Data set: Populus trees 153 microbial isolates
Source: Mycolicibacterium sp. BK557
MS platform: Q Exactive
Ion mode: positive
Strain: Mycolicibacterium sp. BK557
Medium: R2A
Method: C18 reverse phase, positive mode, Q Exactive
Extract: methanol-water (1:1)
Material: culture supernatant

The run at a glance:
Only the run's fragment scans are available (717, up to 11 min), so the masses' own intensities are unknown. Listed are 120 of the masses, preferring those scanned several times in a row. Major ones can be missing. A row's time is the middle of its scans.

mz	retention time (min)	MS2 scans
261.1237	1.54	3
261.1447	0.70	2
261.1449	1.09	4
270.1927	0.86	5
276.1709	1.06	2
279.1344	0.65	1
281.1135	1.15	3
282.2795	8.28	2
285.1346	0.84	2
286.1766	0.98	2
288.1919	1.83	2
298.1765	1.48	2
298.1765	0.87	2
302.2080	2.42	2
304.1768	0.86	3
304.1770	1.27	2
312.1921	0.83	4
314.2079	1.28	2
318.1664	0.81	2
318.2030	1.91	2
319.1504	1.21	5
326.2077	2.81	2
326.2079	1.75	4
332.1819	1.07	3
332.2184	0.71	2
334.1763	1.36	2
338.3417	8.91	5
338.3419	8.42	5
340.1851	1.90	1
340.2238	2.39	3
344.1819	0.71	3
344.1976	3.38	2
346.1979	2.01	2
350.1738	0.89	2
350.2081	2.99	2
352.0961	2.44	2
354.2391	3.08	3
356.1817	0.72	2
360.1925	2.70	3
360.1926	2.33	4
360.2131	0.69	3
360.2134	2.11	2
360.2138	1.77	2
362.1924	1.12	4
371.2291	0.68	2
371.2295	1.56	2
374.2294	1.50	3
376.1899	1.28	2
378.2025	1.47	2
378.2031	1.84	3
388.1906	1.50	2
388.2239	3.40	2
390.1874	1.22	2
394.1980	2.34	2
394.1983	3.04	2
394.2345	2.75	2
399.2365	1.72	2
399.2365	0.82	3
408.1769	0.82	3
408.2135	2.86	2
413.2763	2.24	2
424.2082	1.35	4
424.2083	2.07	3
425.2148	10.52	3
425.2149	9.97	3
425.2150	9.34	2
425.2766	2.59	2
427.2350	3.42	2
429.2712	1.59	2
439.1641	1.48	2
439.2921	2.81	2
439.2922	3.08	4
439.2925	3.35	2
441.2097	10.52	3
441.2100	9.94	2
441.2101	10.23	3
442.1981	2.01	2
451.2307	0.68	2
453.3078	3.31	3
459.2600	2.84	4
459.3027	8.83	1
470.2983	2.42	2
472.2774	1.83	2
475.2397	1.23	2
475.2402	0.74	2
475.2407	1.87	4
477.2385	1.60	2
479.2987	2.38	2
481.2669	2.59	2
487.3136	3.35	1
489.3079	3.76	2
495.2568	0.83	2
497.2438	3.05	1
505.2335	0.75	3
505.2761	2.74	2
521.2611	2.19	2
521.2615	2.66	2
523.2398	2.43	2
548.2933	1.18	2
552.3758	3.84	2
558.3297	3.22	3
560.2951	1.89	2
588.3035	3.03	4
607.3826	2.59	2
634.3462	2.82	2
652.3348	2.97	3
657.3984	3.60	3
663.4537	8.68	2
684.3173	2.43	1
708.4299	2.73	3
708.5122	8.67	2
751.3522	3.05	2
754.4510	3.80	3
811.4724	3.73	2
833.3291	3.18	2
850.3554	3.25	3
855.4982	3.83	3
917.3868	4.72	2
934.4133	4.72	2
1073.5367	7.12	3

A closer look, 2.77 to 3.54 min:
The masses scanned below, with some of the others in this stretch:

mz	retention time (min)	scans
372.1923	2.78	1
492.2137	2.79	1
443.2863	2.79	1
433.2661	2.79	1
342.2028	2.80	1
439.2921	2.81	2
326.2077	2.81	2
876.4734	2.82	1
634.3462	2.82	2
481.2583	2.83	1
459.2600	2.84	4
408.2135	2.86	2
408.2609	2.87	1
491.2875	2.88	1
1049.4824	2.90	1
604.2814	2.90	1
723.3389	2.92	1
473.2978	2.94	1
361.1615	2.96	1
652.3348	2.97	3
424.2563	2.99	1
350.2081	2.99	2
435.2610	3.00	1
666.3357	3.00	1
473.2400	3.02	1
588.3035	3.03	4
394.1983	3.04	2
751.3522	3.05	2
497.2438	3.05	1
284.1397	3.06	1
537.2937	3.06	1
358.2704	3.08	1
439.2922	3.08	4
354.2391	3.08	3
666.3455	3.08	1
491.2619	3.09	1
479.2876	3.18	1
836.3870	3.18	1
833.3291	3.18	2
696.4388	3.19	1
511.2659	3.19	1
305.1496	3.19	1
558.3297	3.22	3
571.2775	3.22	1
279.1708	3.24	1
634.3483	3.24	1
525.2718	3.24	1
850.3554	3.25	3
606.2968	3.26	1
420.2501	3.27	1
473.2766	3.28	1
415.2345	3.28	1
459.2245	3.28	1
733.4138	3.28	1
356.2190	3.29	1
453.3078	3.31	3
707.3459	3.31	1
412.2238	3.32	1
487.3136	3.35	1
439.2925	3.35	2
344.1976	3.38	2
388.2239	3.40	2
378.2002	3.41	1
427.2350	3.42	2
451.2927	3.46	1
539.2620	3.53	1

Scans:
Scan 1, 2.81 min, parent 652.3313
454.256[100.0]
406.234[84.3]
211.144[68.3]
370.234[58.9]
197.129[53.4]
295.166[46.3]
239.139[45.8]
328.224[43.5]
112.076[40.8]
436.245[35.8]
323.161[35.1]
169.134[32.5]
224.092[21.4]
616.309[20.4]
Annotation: Likely formula C34H45N5O8 ([M+H]+, ion C34H46N5O8+). A better scan would help confirm this. Confidence 0.78.
Peak assignments: 454.256 C22H36N3O7+ | 436.245 C22H34N3O6+ | 406.234 C21H32N3O5+ | 370.234 C18H32N3O5+ | 328.224 C16H30N3O4+ | 323.161 C16H23N2O5+ | 295.166 C15H23N2O4+ | 239.139 C12H19N2O3+ | 224.092 C11H14NO4+ | 211.144 C11H19N2O2+ | 197.129 C10H17N2O2+ | 169.134 C9H17N2O+ | 112.076 C6H10NO+
Ranked candidates for C34H45N5O8 [M+H]+: 0.17 CC(C)CC(N)C(=O)N1CCCC1C(=O)NC(Cc1ccc(O)cc1)C(=O)N1CCCC1C(=O)NC(Cc1ccc(O)cc1)C(=O)O | 0.03 CCC(C)C(N)C(=O)N1CCCC1C(=O)NC(Cc1ccc(O)cc1)C(=O)N1CCCC1C(=O)NC(Cc1ccc(O)cc1)C(=O)O (in silico) | 0.80 something else

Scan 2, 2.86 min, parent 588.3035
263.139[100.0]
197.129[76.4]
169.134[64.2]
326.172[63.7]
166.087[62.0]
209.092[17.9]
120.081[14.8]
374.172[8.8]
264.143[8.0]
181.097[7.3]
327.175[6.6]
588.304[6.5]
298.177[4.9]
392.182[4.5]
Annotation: [M+H]+ of C29H41N5O8; probably CC(C)C(NC(=O)C1CCCN1)C(=O)NC(CCC(=O)O)C(=O)N1CCCC1C(=O)NC(Cc1ccccc1)C(=O)O or a near isomer. Confidence 0.80. Class: Polypeptides.
Peak assignments: 588.304 C29H42N5O8+ precursor | 392.182 C19H26N3O6+ | 374.172 C19H24N3O5+ | 326.172 C15H24N3O5+ | 298.177 C14H24N3O4+ | 263.139 C14H19N2O3+ | 209.092 C10H13N2O3+ | 197.129 C10H17N2O2+ | 181.097 C9H13N2O2+ | 169.134 C9H17N2O+ | 166.087 C9H12NO2+

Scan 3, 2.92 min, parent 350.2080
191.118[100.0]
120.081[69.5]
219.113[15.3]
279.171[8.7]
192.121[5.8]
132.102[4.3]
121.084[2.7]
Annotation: Tentatively Ala-Phe-Leu, CC(C)CC(NC(=O)C(Cc1ccccc1)NC(=O)C(C)N)C(=O)O or a related isomer (C18H27N3O4, [M+H]+). Confidence 0.51.
Peak assignments: 279.171 C15H23N2O3+ | 219.113 C12H15N2O2+ | 191.118 C11H15N2O+ | 132.102 C6H14NO2+
Ranked candidates for C18H27N3O4 [M+H]+: 0.11 Ala-Phe-Leu, CC(C)CC(NC(=O)C(Cc1ccccc1)NC(=O)C(C)N)C(=O)O | 0.06 Ala-Phe-Ile, CCC(C)C(NC(=O)C(Cc1ccccc1)NC(=O)C(C)N)C(=O)O | 0.83 something else

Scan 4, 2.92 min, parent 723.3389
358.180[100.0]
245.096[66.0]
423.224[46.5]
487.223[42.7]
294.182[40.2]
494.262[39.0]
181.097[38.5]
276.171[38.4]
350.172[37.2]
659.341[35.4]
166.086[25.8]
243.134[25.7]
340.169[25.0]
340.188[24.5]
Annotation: Likely formula C33H50N6O10S ([M+H]+, ion C33H51N6O10S+). Confidence 0.76.
Peak assignments: 659.341 C32H47N6O9+ | 487.223 C21H35N4O7S+ | 350.172 C17H24N3O5+ | 340.188 C16H26N3O5+ | 294.182 C15H24N3O3+ | 276.171 C15H22N3O2+ | 243.134 C11H19N2O4+ | 181.097 C9H13N2O2+ | 166.086 C9H12NO2+

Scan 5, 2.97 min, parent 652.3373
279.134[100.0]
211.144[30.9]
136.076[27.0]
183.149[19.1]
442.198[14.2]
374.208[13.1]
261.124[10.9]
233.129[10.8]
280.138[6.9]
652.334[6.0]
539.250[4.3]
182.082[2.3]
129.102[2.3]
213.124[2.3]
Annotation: Tentatively CC(C)CC(N)C(=O)N1CCCC1C(=O)NC(Cc1ccc(O)cc1)C(=O)N1CCCC1C(=O)NC(Cc1ccc(O)cc1)C(=O)O or a related isomer (C34H45N5O8, [M+H]+). Confidence 0.51.
Peak assignments: 652.334 C34H46N5O8+ precursor | 539.250 C28H35N4O7+ | 442.198 C23H28N3O6+ | 374.208 C20H28N3O4+ | 279.134 C14H19N2O4+ | 261.124 C14H17N2O3+ | 233.129 C13H17N2O2+ | 211.144 C11H19N2O2+ | 183.149 C10H19N2O+ | 136.076 C8H10NO+
Ranked candidates for C34H45N5O8 [M+H]+: 0.24 CC(C)CC(N)C(=O)N1CCCC1C(=O)NC(Cc1ccc(O)cc1)C(=O)N1CCCC1C(=O)NC(Cc1ccc(O)cc1)C(=O)O | 0.04 CCC(C)C(N)C(=O)N1CCCC1C(=O)NC(Cc1ccc(O)cc1)C(=O)N1CCCC1C(=O)NC(Cc1ccc(O)cc1)C(=O)O (in silico) | 0.72 something else

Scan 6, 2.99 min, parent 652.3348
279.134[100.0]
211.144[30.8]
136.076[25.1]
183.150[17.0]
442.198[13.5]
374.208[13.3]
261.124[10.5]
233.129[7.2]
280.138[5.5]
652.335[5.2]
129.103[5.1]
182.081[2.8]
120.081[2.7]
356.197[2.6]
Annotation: Tentatively CC(C)CC(N)C(=O)N1CCCC1C(=O)NC(Cc1ccc(O)cc1)C(=O)N1CCCC1C(=O)NC(Cc1ccc(O)cc1)C(=O)O or a related isomer (C34H45N5O8, [M+H]+). Confidence 0.51.
Peak assignments: 652.335 C34H46N5O8+ precursor | 442.198 C23H28N3O6+ | 374.208 C20H28N3O4+ | 279.134 C14H19N2O4+ | 261.124 C14H17N2O3+ | 233.129 C13H17N2O2+ | 211.144 C11H19N2O2+ | 183.150 C10H19N2O+ | 136.076 C8H10NO+
Ranked candidates for C34H45N5O8 [M+H]+: 0.24 CC(C)CC(N)C(=O)N1CCCC1C(=O)NC(Cc1ccc(O)cc1)C(=O)N1CCCC1C(=O)NC(Cc1ccc(O)cc1)C(=O)O | 0.04 CCC(C)C(N)C(=O)N1CCCC1C(=O)NC(Cc1ccc(O)cc1)C(=O)N1CCCC1C(=O)NC(Cc1ccc(O)cc1)C(=O)O (in silico) | 0.72 something else

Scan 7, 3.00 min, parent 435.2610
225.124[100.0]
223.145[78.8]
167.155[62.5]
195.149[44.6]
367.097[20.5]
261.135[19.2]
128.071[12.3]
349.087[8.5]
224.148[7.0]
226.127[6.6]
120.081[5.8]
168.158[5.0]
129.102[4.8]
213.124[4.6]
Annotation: Likely formula C22H34N4O5 ([M+H]+, ion C22H35N4O5+). Confidence 0.81.
Peak assignments: 261.135 C13H17N4O2+ | 225.124 C11H17N2O3+ | 223.145 C12H19N2O2+ | 213.124 C10H17N2O3+ | 195.149 C11H19N2O+ | 167.155 C10H19N2+ | 128.071 C6H10NO2+

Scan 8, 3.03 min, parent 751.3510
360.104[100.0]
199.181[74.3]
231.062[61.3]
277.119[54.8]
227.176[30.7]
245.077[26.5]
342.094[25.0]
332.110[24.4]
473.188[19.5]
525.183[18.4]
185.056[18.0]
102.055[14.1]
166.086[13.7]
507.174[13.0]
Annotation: Likely formula C34H50N6O13 ([M+H]+, ion C34H51N6O13+). Confidence 0.90. Class: Carboxylic acids and derivatives.
Peak assignments: 525.183 C22H29N4O11+ | 507.174 C22H27N4O10+ | 473.188 C19H29N4O10+ | 360.104 C13H18N3O9+ | 342.094 C13H16N3O8+ | 332.110 C12H18N3O8+ | 245.077 C9H13N2O6+ | 231.062 C8H11N2O6+ | 227.176 C12H23N2O2+ | 199.181 C11H23N2O+ | 185.056 C7H9N2O4+ | 166.086 C9H12NO2+ | 102.055 C4H8NO2+

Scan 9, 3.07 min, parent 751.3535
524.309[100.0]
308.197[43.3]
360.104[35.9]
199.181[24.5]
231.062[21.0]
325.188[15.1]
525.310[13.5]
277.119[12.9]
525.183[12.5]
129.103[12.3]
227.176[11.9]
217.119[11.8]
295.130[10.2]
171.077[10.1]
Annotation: Likely formula C34H50N6O13 ([M+H]+, ion C34H51N6O13+). A better scan would help confirm this. Confidence 0.82.
Peak assignments: 525.183 C22H29N4O11+ | 360.104 C13H18N3O9+ | 325.188 C15H25N4O4+ | 308.197 C16H26N3O3+ | 231.062 C8H11N2O6+ | 227.176 C12H23N2O2+ | 217.119 C9H17N2O4+ | 199.181 C11H23N2O+ | 171.077 C7H11N2O3+

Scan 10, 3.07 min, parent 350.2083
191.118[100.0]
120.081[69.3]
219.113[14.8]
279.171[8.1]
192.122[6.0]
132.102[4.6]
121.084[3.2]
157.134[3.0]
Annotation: Tentatively Ala-Phe-Leu, CC(C)CC(NC(=O)C(Cc1ccccc1)NC(=O)C(C)N)C(=O)O or a related isomer (C18H27N3O4, [M+H]+). Confidence 0.51.
Peak assignments: 279.171 C15H23N2O3+ | 219.113 C12H15N2O2+ | 191.118 C11H15N2O+ | 132.102 C6H14NO2+
Ranked candidates for C18H27N3O4 [M+H]+: 0.11 Ala-Phe-Leu, CC(C)CC(NC(=O)C(Cc1ccccc1)NC(=O)C(C)N)C(=O)O | 0.06 Ala-Phe-Ile, CCC(C)C(NC(=O)C(Cc1ccccc1)NC(=O)C(C)N)C(=O)O | 0.83 something else

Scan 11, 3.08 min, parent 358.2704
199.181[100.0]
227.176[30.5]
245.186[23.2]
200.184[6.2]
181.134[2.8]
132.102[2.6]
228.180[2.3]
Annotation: Likely formula C18H35N3O4 ([M+H]+, ion C18H36N3O4+). Confidence 0.99.
Peak assignments: 245.186 C12H25N2O3+ | 227.176 C12H23N2O2+ | 199.181 C11H23N2O+
Ranked candidates for C18H35N3O4 [M+H]+: 0.17 Leu-leu-leu, CC(C)CC(N)C(=O)NC(CC(C)C)C(=O)NC(CC(C)C)C(=O)O | 0.03 Ile-Ile-Ile, CCC(C)C(N)C(=O)NC(C(=O)NC(C(=O)O)C(C)CC)C(C)CC | 0.80 something else

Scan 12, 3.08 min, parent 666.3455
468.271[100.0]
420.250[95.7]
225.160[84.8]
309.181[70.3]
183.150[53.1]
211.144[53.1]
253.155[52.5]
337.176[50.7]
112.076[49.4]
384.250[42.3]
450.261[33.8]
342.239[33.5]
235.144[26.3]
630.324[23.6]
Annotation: Tentative composition C28H49N7NaO10+. Another ion of the same compound would help confirm this. Confidence 0.58.
Peak assignments: 253.155 C13H21N2O3+ | 235.144 C13H19N2O2+ | 225.160 C12H21N2O2+ | 211.144 C11H19N2O2+ | 183.150 C10H19N2O+ | 112.076 C6H10NO+

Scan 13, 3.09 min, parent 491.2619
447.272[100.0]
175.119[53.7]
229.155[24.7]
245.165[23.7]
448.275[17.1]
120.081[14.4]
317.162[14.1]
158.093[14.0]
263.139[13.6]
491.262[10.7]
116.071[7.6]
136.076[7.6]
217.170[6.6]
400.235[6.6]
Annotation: Likely formula C23H34N6O6 ([M+H]+, ion C23H35N6O6+). Confidence 0.90.
Peak assignments: 491.262 C23H35N6O6+ precursor | 447.272 C22H35N6O4+ | 400.235 C21H30N5O3+ | 317.162 C16H21N4O3+ | 263.139 C14H19N2O3+ | 245.165 C15H21N2O+ | 229.155 C11H21N2O3+ | 217.170 C14H21N2+ | 175.119 C6H15N4O2+ | 158.093 C6H12N3O2+ | 136.076 C8H10NO+ | 116.071 C5H10NO2+

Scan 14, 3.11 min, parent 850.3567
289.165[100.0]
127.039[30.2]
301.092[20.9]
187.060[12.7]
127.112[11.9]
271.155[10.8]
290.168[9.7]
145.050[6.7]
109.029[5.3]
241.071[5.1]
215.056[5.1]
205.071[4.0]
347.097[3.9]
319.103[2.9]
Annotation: Small ions: 145.050 C6H9O4+, 127.112 C8H15O+, 127.039 C6H7O3+, 109.029 C6H5O2+. Formula: undetermined. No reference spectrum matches.

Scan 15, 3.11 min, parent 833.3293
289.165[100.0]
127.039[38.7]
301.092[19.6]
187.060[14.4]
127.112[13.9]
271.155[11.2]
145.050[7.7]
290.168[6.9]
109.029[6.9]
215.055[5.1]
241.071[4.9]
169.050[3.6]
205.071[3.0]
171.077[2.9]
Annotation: Small ions: 145.050 C6H9O4+, 127.112 C8H15O+, 127.039 C6H7O3+, 109.029 C6H5O2+. Formula: undetermined. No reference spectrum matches.

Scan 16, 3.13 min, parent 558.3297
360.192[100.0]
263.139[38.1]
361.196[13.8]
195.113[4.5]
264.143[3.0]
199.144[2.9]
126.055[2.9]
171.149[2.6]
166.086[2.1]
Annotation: [M+H]+ of C29H43N5O6; probably CC(C)C(N)C(=O)NC(C(=O)N1CCCC1C(=O)N1CCCC1C(=O)NC(Cc1ccccc1)C(=O)O)C(C)C or a near isomer. Confidence 0.78. Class: Polypeptides.
Peak assignments: 360.192 C19H26N3O4+ | 263.139 C14H19N2O3+ | 195.113 C10H15N2O2+

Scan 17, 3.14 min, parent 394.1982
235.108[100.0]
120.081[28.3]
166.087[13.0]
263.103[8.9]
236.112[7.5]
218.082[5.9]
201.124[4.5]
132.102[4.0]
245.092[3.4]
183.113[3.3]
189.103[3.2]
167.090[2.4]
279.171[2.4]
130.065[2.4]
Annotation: Tentatively Leu-Phe-Asp, CC(C)CC(N)C(=O)NC(Cc1ccccc1)C(=O)NC(CC(=O)O)C(=O)O or a related isomer (C19H27N3O6, [M+H]+). Confidence 0.51.
Peak assignments: 263.103 C13H15N2O4+ | 235.108 C12H15N2O3+ | 218.082 C12H12NO3+ | 201.124 C9H17N2O3+ | 166.087 C9H12NO2+ | 132.102 C6H14NO2+

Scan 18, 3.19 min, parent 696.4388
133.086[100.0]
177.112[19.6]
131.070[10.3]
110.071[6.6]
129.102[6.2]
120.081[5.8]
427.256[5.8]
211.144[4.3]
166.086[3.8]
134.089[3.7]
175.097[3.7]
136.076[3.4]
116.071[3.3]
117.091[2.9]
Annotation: [M+NH4]+ of C30H62O16; best candidate, uncertain: HO-PEG15-OH, OCCOCCOCCOCCOCCOCCOCCOCCOCCOCCOCCOCCOCCOCCOCCO. Confidence 0.55.
Peak assignments: 177.112 C8H17O4+ | 133.086 C6H13O3+ | 131.070 C6H11O3+
Ranked candidates for C30H62O16 [M+NH4]+: 0.55 HO-PEG15-OH, OCCOCCOCCOCCOCCOCCOCCOCCOCCOCCOCCOCCOCCOCCOCCO | 0.45 something else

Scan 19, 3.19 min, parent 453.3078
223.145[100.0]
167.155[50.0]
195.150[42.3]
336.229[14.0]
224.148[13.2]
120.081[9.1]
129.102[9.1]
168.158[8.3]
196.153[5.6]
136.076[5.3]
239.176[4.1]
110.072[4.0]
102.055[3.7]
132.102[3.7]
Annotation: Likely formula C23H40N4O5 ([M+H]+, ion C23H41N4O5+). Confidence 0.70.
Peak assignments: 336.229 C18H30N3O3+ | 239.176 C13H23N2O2+ | 223.145 C12H19N2O2+ | 195.150 C11H19N2O+ | 167.155 C10H19N2+ | 136.076 C8H10NO+ | 110.072 C5H8N3+

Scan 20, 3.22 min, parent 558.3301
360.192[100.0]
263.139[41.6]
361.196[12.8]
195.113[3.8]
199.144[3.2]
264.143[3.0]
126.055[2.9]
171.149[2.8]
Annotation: [M+H]+ of C29H43N5O6; probably CC(C)C(N)C(=O)NC(C(=O)N1CCCC1C(=O)N1CCCC1C(=O)NC(Cc1ccccc1)C(=O)O)C(C)C or a near isomer. Confidence 0.78.
Peak assignments: 360.192 C19H26N3O4+ | 263.139 C14H19N2O3+

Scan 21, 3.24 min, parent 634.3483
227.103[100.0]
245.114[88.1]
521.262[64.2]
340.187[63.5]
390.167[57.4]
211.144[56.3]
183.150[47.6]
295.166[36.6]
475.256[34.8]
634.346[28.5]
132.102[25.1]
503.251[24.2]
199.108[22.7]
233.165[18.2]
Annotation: Tentatively CCC(C)C(NC(=O)C(Cc1ccc(O)cc1)NC(=O)C(CC(C)C)NC(=O)C1CCCN1C(=O)C(N)CCC(=O)O)C(=O)O or a related isomer (C31H47N5O9, [M+H]+). Confidence 0.51.
Peak assignments: 634.346 C31H48N5O9+ precursor | 521.262 C25H37N4O8+ | 503.251 C25H35N4O7+ | 475.256 C24H35N4O6+ | 390.167 C19H24N3O6+ | 340.187 C16H26N3O5+ | 295.166 C15H23N2O4+ | 245.114 C10H17N2O5+ | 233.165 C14H21N2O+ | 227.103 C10H15N2O4+ | 211.144 C11H19N2O2+ | 199.108 C9H15N2O3+ | 183.150 C10H19N2O+ | 132.102 C6H14NO2+

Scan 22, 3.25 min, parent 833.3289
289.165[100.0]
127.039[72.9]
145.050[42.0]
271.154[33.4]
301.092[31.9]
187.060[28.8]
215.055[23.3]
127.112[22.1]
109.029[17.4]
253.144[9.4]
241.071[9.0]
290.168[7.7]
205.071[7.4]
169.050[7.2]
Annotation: Small ions: 169.050 C8H9O4+, 145.050 C6H9O4+, 127.112 C8H15O+, 127.039 C6H7O3+, 109.029 C6H5O2+. Formula: undetermined. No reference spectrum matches.

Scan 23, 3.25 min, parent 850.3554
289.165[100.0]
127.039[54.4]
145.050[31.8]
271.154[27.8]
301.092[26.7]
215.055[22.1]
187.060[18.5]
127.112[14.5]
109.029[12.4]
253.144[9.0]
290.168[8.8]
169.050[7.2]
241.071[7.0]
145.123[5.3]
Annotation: Small ions: 169.050 C8H9O4+, 145.123 C8H17O2+, 145.050 C6H9O4+, 127.112 C8H15O+, 127.039 C6H7O3+, 109.029 C6H5O2+. Formula: undetermined. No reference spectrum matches.

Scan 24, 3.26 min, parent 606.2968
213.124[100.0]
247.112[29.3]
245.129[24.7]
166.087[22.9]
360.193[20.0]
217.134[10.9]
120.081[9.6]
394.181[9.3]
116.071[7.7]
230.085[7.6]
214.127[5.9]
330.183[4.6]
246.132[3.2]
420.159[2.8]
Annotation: Likely formula C29H43N5O7S ([M+H]+, ion C29H44N5O7S+). Confidence 0.85. Class: Polypeptides.
Peak assignments: 245.129 C14H17N2O2+ | 230.085 C10H16NO3S+ | 217.134 C13H17N2O+ | 213.124 C10H17N2O3+ | 166.087 C9H12NO2+ | 116.071 C5H10NO2+

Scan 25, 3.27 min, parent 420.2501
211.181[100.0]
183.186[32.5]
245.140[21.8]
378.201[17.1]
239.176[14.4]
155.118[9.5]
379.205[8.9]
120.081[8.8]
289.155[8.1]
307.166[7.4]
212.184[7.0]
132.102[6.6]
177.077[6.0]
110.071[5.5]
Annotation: Tentative composition C22H34N3O5+. Confidence 0.64.
Peak assignments: 307.166 C16H23N2O4+ | 289.155 C16H21N2O3+ | 239.176 C13H23N2O2+ | 211.181 C12H23N2O+ | 183.186 C11H23N2+ | 155.118 C8H15N2O+ | 132.102 C6H14NO2+ | 110.071 C5H8N3+

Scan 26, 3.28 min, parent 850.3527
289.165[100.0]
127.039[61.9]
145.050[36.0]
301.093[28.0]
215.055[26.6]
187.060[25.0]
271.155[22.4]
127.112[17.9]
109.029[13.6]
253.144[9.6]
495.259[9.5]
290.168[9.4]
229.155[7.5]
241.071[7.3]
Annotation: Tentative composition C42H52N5O14+. Another ion of the same compound would help confirm this. Confidence 0.51.
Peak assignments: 253.144 C14H21O4+ | 241.071 C11H13O6+ | 229.155 C11H21N2O3+ | 215.055 C9H11O6+ | 187.060 C8H11O5+ | 145.050 C6H9O4+ | 127.112 C8H15O+ | 127.039 C6H7O3+ | 109.029 C6H5O2+

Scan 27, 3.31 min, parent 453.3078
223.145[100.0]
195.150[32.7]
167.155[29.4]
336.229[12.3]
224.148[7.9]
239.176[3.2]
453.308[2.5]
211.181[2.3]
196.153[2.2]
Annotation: Likely formula C23H40N4O5 ([M+H]+, ion C23H41N4O5+). Confidence 0.73.
Peak assignments: 453.308 C23H41N4O5+ precursor | 336.229 C18H30N3O3+ | 223.145 C12H19N2O2+ | 195.150 C11H19N2O+ | 167.155 C10H19N2+

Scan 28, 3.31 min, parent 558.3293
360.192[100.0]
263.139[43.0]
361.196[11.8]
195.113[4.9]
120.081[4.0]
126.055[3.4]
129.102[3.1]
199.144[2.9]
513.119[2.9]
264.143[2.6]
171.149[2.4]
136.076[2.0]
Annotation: Tentatively CC(C)C(N)C(=O)NC(C(=O)N1CCCC1C(=O)N1CCCC1C(=O)NC(Cc1ccccc1)C(=O)O)C(C)C or a related isomer (C29H43N5O6, [M+H]+). Confidence 0.68. Class: Polypeptides.
Peak assignments: 360.192 C19H26N3O4+ | 263.139 C14H19N2O3+ | 195.113 C10H15N2O2+

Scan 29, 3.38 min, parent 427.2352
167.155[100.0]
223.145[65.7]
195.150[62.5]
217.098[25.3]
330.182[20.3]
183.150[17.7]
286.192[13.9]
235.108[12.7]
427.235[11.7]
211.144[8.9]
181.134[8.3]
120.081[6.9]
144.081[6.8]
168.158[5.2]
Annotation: Tentative composition C23H31N4O4+. Confidence 0.65.
Peak assignments: 427.235 C23H31N4O4+ precursor | 330.182 C18H24N3O3+ | 286.192 C17H24N3O+ | 235.108 C12H15N2O3+ | 223.145 C12H19N2O2+ | 217.098 C12H13N2O2+ | 211.144 C11H19N2O2+ | 195.150 C11H19N2O+ | 183.150 C10H19N2O+ | 181.134 C10H17N2O+ | 167.155 C10H19N2+ | 144.081 C10H10N+

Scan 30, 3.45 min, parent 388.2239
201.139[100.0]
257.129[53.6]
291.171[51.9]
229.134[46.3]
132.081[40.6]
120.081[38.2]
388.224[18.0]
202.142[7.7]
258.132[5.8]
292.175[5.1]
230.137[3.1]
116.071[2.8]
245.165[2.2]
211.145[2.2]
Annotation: Likely formula C21H29N3O4 ([M+H]+, ion C21H30N3O4+). Confidence 0.87. Class: Carboxylic acids and derivatives.
Peak assignments: 388.224 C21H30N3O4+ precursor | 291.171 C16H23N2O3+ | 257.129 C15H17N2O2+ | 229.134 C14H17N2O+ | 201.139 C13H17N2+ | 132.081 C9H10N+

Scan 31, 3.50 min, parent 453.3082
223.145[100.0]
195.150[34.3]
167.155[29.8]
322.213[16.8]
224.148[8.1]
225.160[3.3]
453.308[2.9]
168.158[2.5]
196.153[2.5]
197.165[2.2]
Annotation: Likely formula C23H40N4O5 ([M+H]+, ion C23H41N4O5+). Confidence 0.71.
Peak assignments: 453.308 C23H41N4O5+ precursor | 322.213 C17H28N3O3+ | 223.145 C12H19N2O2+ | 195.150 C11H19N2O+ | 167.155 C10H19N2+

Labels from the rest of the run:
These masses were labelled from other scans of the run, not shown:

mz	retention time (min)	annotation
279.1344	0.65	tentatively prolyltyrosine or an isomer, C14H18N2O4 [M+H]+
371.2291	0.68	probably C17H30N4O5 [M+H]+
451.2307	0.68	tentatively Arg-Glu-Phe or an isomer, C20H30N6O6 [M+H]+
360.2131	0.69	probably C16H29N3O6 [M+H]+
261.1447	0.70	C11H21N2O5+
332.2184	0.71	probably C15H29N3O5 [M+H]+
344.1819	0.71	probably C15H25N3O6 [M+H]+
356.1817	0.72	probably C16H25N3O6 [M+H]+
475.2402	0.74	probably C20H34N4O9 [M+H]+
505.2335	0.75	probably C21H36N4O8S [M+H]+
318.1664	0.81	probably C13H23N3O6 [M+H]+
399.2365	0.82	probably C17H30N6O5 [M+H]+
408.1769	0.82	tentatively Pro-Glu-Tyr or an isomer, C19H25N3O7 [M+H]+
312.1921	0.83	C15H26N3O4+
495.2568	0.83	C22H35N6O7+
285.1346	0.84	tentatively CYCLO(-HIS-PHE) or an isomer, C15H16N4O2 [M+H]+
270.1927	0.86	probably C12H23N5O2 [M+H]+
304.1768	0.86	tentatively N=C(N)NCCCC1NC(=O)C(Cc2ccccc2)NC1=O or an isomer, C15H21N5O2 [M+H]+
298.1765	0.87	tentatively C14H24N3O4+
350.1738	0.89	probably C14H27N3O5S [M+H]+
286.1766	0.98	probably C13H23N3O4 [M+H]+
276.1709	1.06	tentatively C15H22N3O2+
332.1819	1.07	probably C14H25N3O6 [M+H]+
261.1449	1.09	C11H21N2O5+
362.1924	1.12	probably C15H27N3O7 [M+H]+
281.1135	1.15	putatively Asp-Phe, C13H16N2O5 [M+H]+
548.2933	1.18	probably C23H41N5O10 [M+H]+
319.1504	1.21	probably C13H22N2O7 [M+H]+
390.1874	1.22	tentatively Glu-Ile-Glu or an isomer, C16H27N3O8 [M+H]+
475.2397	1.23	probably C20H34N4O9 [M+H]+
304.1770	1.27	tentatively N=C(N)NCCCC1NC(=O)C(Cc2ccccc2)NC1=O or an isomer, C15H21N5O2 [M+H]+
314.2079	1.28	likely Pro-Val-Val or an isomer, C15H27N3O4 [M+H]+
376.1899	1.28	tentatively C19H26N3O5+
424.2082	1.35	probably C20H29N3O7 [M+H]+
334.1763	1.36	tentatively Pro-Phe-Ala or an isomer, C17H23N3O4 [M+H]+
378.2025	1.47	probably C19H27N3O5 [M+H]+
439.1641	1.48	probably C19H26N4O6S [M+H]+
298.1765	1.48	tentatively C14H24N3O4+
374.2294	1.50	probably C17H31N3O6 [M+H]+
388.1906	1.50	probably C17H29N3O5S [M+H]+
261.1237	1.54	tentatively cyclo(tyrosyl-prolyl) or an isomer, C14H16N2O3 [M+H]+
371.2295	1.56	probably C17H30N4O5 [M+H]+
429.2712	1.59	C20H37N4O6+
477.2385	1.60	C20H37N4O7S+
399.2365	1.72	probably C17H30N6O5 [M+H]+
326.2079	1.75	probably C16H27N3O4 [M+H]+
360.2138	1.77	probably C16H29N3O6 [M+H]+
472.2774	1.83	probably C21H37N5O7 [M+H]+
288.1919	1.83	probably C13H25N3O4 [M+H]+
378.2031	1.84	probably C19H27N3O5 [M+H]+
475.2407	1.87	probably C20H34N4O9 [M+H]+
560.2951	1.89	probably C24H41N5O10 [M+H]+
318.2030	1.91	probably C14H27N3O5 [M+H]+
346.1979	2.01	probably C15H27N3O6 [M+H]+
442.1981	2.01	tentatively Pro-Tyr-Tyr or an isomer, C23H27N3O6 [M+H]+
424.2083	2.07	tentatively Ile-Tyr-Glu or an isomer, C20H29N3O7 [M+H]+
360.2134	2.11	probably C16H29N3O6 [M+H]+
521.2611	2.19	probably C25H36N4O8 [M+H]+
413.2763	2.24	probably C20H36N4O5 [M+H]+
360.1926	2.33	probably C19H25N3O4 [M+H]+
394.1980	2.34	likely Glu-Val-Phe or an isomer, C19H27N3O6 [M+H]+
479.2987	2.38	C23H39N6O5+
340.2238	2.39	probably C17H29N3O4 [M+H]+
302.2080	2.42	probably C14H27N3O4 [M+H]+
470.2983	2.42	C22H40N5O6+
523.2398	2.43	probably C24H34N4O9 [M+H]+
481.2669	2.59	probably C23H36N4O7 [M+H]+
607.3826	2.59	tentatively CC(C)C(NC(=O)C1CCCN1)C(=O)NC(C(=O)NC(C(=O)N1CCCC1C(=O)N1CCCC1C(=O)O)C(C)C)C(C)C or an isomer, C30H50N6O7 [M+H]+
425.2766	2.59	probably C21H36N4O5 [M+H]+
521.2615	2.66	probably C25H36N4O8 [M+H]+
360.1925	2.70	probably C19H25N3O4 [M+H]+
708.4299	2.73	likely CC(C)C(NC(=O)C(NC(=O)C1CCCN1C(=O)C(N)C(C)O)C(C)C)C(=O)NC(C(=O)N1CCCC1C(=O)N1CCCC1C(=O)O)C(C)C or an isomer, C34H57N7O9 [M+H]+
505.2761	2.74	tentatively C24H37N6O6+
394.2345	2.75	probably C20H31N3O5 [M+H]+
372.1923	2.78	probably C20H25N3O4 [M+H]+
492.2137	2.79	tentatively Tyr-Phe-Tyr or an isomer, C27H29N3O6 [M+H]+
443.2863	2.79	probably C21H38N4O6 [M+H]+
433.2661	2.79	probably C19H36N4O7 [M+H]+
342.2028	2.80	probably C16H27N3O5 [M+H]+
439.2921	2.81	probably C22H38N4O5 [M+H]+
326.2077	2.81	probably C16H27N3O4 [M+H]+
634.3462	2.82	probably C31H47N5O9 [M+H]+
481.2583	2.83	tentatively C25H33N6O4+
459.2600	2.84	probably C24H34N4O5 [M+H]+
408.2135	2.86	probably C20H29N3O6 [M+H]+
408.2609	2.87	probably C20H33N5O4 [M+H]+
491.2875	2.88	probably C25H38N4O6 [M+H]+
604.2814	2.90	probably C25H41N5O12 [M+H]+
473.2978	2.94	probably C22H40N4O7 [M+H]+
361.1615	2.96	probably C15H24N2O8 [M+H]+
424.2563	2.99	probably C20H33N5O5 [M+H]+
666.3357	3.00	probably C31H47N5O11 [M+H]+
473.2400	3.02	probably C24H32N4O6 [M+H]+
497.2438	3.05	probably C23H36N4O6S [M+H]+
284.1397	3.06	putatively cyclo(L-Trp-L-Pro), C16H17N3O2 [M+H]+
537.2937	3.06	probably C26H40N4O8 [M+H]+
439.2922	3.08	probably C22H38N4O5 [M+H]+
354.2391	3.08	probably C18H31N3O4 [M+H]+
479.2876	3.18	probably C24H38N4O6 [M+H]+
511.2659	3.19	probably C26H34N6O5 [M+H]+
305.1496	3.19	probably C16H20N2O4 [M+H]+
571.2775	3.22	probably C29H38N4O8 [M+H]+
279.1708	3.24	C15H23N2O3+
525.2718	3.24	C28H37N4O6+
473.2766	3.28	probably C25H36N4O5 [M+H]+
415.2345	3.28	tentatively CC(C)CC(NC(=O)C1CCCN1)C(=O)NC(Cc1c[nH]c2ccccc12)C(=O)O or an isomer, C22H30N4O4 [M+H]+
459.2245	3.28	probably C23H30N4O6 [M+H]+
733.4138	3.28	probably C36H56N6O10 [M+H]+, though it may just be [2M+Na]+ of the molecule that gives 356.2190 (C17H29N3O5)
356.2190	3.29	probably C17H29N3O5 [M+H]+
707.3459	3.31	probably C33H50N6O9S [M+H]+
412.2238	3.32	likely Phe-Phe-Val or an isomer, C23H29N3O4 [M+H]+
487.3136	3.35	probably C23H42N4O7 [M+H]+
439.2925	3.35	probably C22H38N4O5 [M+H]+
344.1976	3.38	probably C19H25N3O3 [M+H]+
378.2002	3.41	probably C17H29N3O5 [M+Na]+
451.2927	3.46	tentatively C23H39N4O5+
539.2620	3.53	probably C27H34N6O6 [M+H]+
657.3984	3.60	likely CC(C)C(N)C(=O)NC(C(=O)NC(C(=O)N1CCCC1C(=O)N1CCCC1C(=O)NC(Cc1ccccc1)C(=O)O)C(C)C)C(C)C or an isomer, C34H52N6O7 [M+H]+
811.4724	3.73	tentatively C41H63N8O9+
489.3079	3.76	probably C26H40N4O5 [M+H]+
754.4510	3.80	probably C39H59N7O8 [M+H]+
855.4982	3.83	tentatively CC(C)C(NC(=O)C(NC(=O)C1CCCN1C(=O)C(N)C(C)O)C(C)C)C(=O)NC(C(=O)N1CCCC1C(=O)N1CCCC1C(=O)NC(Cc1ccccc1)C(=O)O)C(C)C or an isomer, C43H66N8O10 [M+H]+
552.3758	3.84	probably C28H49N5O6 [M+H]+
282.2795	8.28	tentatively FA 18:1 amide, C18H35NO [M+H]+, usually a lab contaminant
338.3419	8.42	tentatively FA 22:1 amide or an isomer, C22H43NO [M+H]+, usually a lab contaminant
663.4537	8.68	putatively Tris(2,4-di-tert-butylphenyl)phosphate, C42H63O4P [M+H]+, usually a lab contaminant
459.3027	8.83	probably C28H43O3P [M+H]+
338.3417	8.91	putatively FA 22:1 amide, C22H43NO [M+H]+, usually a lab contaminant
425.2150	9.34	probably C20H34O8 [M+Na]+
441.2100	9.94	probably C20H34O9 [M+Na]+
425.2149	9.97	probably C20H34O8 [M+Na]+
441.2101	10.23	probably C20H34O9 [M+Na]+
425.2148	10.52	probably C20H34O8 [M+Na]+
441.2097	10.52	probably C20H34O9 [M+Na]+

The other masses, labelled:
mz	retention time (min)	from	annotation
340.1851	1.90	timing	probably [M+Na]+ of the molecule that gives 318.2030 (C14H27N3O5)
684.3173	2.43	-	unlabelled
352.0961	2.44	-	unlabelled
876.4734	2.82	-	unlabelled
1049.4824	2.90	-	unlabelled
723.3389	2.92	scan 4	probably C33H50N6O10S [M+H]+
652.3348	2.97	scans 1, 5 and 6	tentatively CC(C)CC(N)C(=O)N1CCCC1C(=O)NC(Cc1ccc(O)cc1)C(=O)N1CCCC1C(=O)NC(Cc1ccc(O)cc1)C(=O)O or an isomer, C34H45N5O8 [M+H]+
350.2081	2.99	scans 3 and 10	tentatively Ala-Phe-Leu or an isomer, C18H27N3O4 [M+H]+
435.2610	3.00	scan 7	probably C22H34N4O5 [M+H]+
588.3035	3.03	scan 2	likely CC(C)C(NC(=O)C1CCCN1)C(=O)NC(CCC(=O)O)C(=O)N1CCCC1C(=O)NC(Cc1ccccc1)C(=O)O or an isomer, C29H41N5O8 [M+H]+
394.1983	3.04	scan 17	tentatively Leu-Phe-Asp or an isomer, C19H27N3O6 [M+H]+
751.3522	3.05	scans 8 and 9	probably C34H50N6O13 [M+H]+
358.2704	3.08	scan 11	probably C18H35N3O4 [M+H]+
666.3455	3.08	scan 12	tentatively C28H49N7NaO10+
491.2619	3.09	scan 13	probably C23H34N6O6 [M+H]+
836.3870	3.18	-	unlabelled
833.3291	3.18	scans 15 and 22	unlabelled
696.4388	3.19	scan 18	tentatively HO-PEG15-OH, C30H62O16 [M+NH4]+, usually a lab contaminant
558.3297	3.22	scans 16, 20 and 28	likely CC(C)C(N)C(=O)NC(C(=O)N1CCCC1C(=O)N1CCCC1C(=O)NC(Cc1ccccc1)C(=O)O)C(C)C or an isomer, C29H43N5O6 [M+H]+
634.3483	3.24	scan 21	tentatively CCC(C)C(NC(=O)C(Cc1ccc(O)cc1)NC(=O)C(CC(C)C)NC(=O)C1CCCN1C(=O)C(N)CCC(=O)O)C(=O)O or an isomer, C31H47N5O9 [M+H]+
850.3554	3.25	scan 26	tentatively C42H52N5O14+
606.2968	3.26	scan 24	probably C29H43N5O7S [M+H]+
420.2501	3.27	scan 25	tentatively C22H34N3O5+
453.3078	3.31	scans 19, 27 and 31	probably C23H40N4O5 [M+H]+
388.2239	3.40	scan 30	probably C21H29N3O4 [M+H]+
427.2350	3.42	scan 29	tentatively C23H31N4O4+
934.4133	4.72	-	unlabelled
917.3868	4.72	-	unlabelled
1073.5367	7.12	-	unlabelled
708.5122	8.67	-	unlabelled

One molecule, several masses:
- At 1.91 min, 2 masses probably come from one molecule, C14H27N3O5: 318.2030 [M+H]+ and 340.1851 [M+Na]+.